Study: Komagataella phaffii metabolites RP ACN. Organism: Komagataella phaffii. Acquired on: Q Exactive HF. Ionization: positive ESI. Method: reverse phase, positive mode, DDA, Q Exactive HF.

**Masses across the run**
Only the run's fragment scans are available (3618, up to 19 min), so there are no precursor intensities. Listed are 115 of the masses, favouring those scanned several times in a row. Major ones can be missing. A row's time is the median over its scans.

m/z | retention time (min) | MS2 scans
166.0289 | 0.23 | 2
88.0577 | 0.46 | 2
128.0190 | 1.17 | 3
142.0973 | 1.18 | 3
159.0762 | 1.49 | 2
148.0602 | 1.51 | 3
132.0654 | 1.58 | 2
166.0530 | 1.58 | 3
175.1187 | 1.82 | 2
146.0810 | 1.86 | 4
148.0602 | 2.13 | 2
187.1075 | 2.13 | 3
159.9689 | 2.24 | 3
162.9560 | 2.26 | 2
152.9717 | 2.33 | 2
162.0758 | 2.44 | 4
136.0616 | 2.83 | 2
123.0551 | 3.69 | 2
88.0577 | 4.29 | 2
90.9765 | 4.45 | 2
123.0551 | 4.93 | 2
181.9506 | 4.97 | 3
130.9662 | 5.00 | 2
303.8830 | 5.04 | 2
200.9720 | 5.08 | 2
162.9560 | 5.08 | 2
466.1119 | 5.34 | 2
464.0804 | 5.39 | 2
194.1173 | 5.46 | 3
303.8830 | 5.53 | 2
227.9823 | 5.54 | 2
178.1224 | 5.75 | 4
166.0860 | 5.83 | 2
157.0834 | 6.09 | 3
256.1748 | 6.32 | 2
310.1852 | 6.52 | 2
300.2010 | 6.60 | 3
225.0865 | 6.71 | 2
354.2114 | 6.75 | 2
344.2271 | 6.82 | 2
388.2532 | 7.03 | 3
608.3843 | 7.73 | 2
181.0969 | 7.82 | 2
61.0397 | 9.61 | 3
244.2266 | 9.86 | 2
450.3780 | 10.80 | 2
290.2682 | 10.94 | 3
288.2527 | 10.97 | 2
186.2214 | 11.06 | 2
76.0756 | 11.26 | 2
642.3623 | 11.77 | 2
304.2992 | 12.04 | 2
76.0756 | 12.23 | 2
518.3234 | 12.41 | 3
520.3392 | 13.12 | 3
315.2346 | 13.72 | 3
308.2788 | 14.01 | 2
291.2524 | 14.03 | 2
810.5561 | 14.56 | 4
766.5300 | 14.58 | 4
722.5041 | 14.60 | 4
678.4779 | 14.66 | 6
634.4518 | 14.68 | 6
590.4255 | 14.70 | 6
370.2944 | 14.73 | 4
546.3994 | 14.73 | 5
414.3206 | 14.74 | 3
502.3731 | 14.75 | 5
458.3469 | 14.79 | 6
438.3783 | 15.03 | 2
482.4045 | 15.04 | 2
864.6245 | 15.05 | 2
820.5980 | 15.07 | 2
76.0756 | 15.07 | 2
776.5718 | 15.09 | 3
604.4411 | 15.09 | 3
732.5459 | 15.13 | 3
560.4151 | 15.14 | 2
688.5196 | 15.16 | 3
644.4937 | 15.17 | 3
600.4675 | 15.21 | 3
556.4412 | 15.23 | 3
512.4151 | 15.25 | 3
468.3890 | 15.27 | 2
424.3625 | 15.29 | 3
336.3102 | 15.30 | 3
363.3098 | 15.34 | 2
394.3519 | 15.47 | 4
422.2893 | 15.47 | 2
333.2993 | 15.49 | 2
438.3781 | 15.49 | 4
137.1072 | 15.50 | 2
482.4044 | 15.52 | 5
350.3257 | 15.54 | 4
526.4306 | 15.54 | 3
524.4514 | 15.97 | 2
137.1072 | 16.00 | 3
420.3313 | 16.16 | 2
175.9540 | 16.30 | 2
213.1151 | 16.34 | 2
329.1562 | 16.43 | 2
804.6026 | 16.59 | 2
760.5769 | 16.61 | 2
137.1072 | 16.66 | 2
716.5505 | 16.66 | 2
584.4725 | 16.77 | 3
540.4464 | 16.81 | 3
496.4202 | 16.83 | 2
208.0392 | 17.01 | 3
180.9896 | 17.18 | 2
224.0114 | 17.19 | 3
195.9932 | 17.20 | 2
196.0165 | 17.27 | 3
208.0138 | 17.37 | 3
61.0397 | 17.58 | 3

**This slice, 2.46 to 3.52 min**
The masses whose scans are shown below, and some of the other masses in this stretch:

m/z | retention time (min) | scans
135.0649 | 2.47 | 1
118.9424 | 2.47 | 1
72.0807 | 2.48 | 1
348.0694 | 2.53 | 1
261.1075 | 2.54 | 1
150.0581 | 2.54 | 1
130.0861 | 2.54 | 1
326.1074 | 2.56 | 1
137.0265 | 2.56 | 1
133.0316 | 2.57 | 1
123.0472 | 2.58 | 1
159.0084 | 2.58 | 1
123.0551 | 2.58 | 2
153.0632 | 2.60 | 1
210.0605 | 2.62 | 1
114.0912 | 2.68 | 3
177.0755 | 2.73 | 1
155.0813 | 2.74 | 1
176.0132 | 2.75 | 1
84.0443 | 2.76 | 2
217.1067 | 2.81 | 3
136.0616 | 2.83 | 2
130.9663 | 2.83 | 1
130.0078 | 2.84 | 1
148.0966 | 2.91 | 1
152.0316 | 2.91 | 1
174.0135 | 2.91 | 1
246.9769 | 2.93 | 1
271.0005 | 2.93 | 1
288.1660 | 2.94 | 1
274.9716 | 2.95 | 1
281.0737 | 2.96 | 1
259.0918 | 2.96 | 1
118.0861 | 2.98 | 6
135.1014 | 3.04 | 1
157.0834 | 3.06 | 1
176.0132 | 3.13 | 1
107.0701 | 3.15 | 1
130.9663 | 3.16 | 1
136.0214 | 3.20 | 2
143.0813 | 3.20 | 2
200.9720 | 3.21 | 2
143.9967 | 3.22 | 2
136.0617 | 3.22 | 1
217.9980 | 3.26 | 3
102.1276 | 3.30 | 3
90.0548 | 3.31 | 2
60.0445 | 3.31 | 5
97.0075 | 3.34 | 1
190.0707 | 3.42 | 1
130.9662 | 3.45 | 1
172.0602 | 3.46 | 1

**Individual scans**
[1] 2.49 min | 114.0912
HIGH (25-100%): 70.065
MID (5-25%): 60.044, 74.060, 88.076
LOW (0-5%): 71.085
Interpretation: Likely formula C6H11NO ([M+H]+, ion C6H12NO+). Confidence 0.79.
Candidates for C6H11NO [M+H]+, with the chance of each:
2,4,5-trimethyl-2,5-dihydro-1,3-oxazole, CC1=NC(C)OC1C: 0.20
other: 0.80
Peak formulas, by exact mass:
60.044: C2H6NO+ (loss of C4H6)
70.065: C4H8N+ (loss of C2H4O)
71.085: C5H11+ (loss of HNCO)
74.060: C3H8NO+ (loss of C3H4)
88.076: C4H10NO+ (loss of C2H2)

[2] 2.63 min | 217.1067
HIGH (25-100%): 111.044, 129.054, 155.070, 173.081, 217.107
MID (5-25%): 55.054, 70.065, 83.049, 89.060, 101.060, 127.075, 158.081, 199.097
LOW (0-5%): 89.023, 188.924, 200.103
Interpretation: Tentatively Lactone G (AA-DEG), O=C1CCCCC(=O)OCCOCCO1 (C10H16O5, [M+H]+). Confidence 0.61.
Candidates for C10H16O5 [M+H]+, with the chance of each:
Lactone G (AA-DEG), O=C1CCCCC(=O)OCCOCCO1: 0.61
other: 0.39
Peak formulas, by exact mass:
55.054: C4H7+
83.049: C5H7O+
89.060: C4H9O2+
101.060: C5H9O2+
111.044: C6H7O2+
127.075: C7H11O2+ (loss of C3H6O3)
129.054: C6H9O3+ (loss of C4H8O2)
155.070: C8H11O3+ (loss of C2H6O2)
173.081: C8H13O4+ (loss of C2H4O)
199.097: C10H15O4+ (loss of H2O)
217.107: precursor

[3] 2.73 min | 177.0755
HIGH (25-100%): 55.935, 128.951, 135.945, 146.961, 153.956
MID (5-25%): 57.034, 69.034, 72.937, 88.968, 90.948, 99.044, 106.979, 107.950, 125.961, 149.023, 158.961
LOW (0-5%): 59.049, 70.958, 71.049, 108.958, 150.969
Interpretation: Likely formula C7H12O5 ([M+H]+, ion C7H13O5+). Some main peaks are unassigned, so the spectrum may be mixed.

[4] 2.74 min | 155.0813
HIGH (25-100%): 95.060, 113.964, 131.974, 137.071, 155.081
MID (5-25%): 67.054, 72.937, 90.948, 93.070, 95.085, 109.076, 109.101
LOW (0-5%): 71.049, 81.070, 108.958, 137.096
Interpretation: Likely formula C7H10N2O2 ([M+H]+, ion C7H11N2O2+). Confidence 0.99.
Peak formulas, by exact mass:
67.054: C5H7+ (loss of C2H4N2O2)
81.070: C6H9+ (loss of CH2N2O2)
95.060: C5H7N2+ (loss of C2H4O2)
109.076: C6H9N2+ (loss of CH2O2)
137.071: C7H9N2O+ (loss of H2O)
155.081: precursor

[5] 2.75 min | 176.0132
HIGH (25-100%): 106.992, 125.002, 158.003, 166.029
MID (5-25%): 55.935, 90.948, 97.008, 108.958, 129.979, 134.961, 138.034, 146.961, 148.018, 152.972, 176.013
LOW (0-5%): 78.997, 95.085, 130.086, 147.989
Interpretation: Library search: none. Formula: undetermined. Precursor loses H2O to 158.003, CO to 148.018.

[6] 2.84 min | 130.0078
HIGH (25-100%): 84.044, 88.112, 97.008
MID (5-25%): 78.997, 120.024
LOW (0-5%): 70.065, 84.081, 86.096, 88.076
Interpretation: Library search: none. Formula: undetermined.

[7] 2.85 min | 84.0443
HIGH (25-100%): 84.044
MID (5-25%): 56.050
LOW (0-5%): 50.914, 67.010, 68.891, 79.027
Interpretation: Likely formula C4H5NO ([M+H]+, ion C4H6NO+). Confidence 0.90.
Candidates for C4H5NO [M+H]+, with the chance of each:
3-methylideneazetidin-2-one, C=C1CNC1=O: 0.09
allyl isocyanate, C=CCN=C=O: 0.04
3-ethenylaziridin-2-one, C=CC1NC1=O: 0.04
other: 0.83
Peak formulas, by exact mass:
56.050: C3H6N+ (loss of CO)
84.044: precursor

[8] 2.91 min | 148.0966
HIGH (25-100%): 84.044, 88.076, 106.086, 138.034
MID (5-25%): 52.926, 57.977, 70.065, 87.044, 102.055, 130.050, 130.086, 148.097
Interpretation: Composition C6H14NO3+; not identified further. Confidence 1.00.
Peak formulas, by exact mass:
70.065: C4H8N+ (loss of C2H6O3)
84.044: C4H6NO+
87.044: C4H7O2+ (loss of C2H7NO)
88.076: C4H10NO+ (loss of C2H4O2)
102.055: C4H8NO2+ (loss of C2H6O)
106.086: C4H12NO2+ (loss of C2H2O)
130.086: C6H12NO2+ (loss of H2O)
148.097: precursor

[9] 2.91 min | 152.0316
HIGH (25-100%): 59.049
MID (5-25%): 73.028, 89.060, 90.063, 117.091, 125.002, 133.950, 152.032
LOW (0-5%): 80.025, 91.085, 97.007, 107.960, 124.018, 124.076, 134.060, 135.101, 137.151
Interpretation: Likely formula C5H7NO3 ([M+Na]+, ion C5H7NNaO3+). This ion alone may not settle the call. Confidence 0.76.
Peak formulas, by exact mass:
59.049: C3H7O+ (loss of C2NNaO2)
73.028: C3H5O2+ (loss of C2H2NNaO)
152.032: precursor

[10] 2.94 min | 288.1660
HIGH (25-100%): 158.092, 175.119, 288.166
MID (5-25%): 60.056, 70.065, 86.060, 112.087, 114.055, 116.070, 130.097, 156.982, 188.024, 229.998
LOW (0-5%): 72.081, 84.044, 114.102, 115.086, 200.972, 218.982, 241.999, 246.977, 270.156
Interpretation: Likely formula C11H21N5O4 ([M+H]+, ion C11H22N5O4+). Confidence 0.95. Likely class: Carboxylic acids and derivatives.
Peak formulas, by exact mass:
70.065: C4H8N+
72.081: C4H10N+
84.044: C4H6NO+
86.060: C4H8NO+
112.087: C5H10N3+
114.055: C5H8NO2+
114.102: C5H12N3+
115.086: C5H11N2O+
116.070: C5H10NO2+
130.097: C5H12N3O+
158.092: C6H12N3O2+
175.119: C6H15N4O2+
270.156: C11H20N5O3+ (loss of H2O)
288.166: precursor

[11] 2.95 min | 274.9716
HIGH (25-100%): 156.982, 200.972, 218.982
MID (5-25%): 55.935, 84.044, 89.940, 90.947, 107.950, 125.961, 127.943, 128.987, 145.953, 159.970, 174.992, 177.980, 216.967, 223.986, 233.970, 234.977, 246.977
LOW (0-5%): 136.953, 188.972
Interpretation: Likely inorganic or metal-containing ion. Confidence 0.80.

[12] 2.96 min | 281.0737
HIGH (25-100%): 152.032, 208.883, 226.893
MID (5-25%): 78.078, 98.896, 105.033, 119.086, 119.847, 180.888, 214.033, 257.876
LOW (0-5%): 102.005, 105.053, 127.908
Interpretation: Elutes with scan 9, and the two masses fit one molecule, C5H7NO3, as [M+Na]+ there and [2M+Na]+ here. Going by this scan only: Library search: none. Formula: undetermined. Precursor loses C5H7NO3 to 152.032.

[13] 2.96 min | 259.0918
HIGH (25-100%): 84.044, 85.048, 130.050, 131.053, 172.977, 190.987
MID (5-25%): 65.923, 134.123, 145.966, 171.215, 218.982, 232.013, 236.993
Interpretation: Elutes with scan 9, and together they fit one molecule, C5H7NO3, as [M+Na]+ there and [2M+H]+ here. Going by this scan only: The ion at 130.050 would be the monomer if this is a proton-bound dimer. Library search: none. Formula: undetermined. Precursor loses C5H7NO3 to 130.050. Small ions: 130.050 C5H8NO3+, 84.044 C4H6NO+. Commonly read as 84.044 (glutamate or glutamine fragment), though other structures fit.

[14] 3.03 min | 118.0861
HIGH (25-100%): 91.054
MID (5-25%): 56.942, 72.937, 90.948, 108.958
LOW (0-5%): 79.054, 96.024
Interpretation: Tentative composition C5H12NO2+. Some main peaks are unassigned, so the spectrum may be mixed.

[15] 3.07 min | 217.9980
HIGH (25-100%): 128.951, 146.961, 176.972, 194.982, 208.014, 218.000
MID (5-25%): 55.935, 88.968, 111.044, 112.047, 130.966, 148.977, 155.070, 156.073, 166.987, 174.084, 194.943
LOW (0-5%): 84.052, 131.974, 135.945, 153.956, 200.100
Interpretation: Likely inorganic or metal-containing ion. Confidence 0.80.

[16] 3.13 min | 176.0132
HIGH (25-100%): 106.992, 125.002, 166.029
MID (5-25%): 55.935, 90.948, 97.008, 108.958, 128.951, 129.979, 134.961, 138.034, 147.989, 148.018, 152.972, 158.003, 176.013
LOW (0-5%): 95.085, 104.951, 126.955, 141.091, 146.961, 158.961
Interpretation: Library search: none. Formula: undetermined. Precursor loses H2O to 158.003, CO to 148.018.

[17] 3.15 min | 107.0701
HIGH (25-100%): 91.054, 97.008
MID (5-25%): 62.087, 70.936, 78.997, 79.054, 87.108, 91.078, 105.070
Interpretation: Likely formula C4H10O3 ([M+H]+, ion C4H11O3+). Some main peaks are unassigned, so the spectrum may be mixed.

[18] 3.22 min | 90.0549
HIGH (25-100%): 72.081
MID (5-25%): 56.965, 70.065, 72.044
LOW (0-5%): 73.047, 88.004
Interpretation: Composition C3H8NO2+; not identified further.

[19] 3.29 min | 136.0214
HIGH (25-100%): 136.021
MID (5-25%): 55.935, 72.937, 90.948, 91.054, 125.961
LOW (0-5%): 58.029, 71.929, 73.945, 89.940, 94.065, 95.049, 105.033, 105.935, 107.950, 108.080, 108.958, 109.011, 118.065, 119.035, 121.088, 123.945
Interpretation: Likely inorganic or metal-containing ion. Confidence 0.80.

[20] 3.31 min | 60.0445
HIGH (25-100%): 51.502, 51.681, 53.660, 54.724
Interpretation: Composition C2H6NO+; not identified further. May be an in-source fragment. Some main peaks are unassigned, so the spectrum may be mixed.

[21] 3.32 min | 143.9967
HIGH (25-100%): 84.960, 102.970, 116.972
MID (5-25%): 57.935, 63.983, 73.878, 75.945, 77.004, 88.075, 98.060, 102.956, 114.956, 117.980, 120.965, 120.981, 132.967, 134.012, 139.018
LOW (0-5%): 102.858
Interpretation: Likely inorganic or metal-containing ion. Confidence 0.80.

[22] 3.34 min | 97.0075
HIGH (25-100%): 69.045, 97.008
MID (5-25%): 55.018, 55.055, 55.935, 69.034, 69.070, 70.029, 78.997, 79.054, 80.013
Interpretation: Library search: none. Formula: undetermined. Precursor loses H2O to 78.997.

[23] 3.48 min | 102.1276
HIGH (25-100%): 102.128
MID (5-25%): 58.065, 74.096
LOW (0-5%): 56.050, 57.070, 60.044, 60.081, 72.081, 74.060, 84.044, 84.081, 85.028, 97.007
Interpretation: Likely formula C6H15N ([M+H]+, ion C6H16N+). Confidence 0.89. Likely class: Organonitrogen compounds.
Candidates for C6H15N [M+H]+, with the chance of each:
Triethylamine, CCN(CC)CC: 0.50
other: 0.50
Peak formulas, by exact mass:
57.070: C4H9+ (loss of C2H7N)
58.065: C3H8N+ (loss of C3H8)
60.081: C3H10N+ (loss of C3H6)
72.081: C4H10N+ (loss of C2H6)
74.096: C4H12N+ (loss of C2H4)
102.128: precursor

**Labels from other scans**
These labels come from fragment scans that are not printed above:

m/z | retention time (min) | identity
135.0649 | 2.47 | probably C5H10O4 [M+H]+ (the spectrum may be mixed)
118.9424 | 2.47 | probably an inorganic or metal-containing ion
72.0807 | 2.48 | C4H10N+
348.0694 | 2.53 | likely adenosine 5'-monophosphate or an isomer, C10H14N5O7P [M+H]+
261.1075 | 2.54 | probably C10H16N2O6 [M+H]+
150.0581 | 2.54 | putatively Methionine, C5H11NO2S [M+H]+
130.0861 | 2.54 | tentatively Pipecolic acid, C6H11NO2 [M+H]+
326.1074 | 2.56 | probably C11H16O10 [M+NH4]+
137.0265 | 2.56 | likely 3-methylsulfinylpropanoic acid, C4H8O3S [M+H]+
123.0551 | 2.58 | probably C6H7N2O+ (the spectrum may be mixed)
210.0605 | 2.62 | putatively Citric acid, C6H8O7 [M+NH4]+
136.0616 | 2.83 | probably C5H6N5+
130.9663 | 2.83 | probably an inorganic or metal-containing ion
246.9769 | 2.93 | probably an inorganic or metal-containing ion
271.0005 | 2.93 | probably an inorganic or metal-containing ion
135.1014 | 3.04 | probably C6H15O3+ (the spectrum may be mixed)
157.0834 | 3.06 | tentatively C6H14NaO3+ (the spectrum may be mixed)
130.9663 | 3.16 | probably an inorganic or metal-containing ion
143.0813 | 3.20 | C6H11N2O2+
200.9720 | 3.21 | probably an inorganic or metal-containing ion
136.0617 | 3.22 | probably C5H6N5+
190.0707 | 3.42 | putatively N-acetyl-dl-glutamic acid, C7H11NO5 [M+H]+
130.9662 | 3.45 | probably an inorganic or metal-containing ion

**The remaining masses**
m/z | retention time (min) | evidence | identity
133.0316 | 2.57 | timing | probably [M+H-NH3]+ of the molecule that gives 150.0581 (putatively Methionine)
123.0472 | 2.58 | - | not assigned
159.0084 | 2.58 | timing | probably [M+Na]+ of the molecule that gives 137.0265 (likely 3-methylsulfinylpropanoic acid)
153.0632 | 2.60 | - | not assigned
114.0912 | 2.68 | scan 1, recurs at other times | probably C6H11NO [M+H]+ (perhaps background, or a peak's tail)
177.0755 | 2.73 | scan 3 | probably C7H12O5 [M+H]+ (the spectrum may be mixed)
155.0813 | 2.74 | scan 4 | probably C7H10N2O2 [M+H]+
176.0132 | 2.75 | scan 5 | not assigned
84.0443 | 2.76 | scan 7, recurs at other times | probably C4H5NO [M+H]+ (perhaps background, or a peak's tail)
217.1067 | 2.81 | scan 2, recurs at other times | tentatively Lactone G (AA-DEG), C10H16O5 [M+H]+, usually a lab contaminant (perhaps background, or a peak's tail)
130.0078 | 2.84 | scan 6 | not assigned
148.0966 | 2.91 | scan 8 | C6H14NO3+
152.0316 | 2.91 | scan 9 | probably C5H7NO3 [M+Na]+
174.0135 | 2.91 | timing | probably [M+2Na-H]+ of the molecule that gives 152.0316 (C5H7NO3)
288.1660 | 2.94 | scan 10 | probably C11H21N5O4 [M+H]+
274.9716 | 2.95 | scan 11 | probably an inorganic or metal-containing ion
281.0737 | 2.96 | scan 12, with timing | probably [2M+Na]+ of the molecule that gives 152.0316 (C5H7NO3)
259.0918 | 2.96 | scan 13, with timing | probably [2M+H]+ of the molecule that gives 152.0316 (C5H7NO3)
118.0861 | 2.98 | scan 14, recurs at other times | tentatively C5H12NO2+ (the spectrum may be mixed) (perhaps background, or a peak's tail)
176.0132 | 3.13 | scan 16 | not assigned
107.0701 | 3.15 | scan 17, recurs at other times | probably C4H10O3 [M+H]+ (the spectrum may be mixed) (perhaps background, or a peak's tail)
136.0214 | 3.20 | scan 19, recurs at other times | probably an inorganic or metal-containing ion (perhaps background, or a peak's tail)
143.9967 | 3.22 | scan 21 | probably an inorganic or metal-containing ion
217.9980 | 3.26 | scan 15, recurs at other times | probably an inorganic or metal-containing ion (perhaps background, or a peak's tail)
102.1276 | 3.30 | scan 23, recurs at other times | probably C6H15N [M+H]+ (perhaps background, or a peak's tail)
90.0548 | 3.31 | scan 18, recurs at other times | probably C3H8NO2+ (perhaps background, or a peak's tail)
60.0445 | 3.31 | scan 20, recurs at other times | probably C2H6NO+ (the spectrum may be mixed) (perhaps background, or a peak's tail)
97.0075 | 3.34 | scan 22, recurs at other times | not assigned (perhaps background, or a peak's tail)
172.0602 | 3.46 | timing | probably [M+H-H2O]+ of the molecule that gives 190.0707 (putatively N-acetyl-dl-glutamic acid)

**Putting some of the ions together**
- At 2.54 min, 2 masses probably come from one molecule, putatively Methionine (C5H11NO2S): 150.0581 [M+H]+ and 133.0316 [M+H-NH3]+.
- At 2.56 min, 2 masses probably come from one molecule, likely 3-methylsulfinylpropanoic acid (C4H8O3S): 137.0265 [M+H]+ and 159.0084 [M+Na]+.
- At 2.91 min, 4 masses probably come from one molecule, C5H7NO3: 152.0316 [M+Na]+, 174.0135 [M+2Na-H]+, 259.0918 [2M+H]+ and 281.0737 [2M+Na]+.
- At 3.42 min, 2 masses probably come from one molecule, putatively N-acetyl-dl-glutamic acid (C7H11NO5): 190.0707 [M+H]+ and 172.0602 [M+H-H2O]+.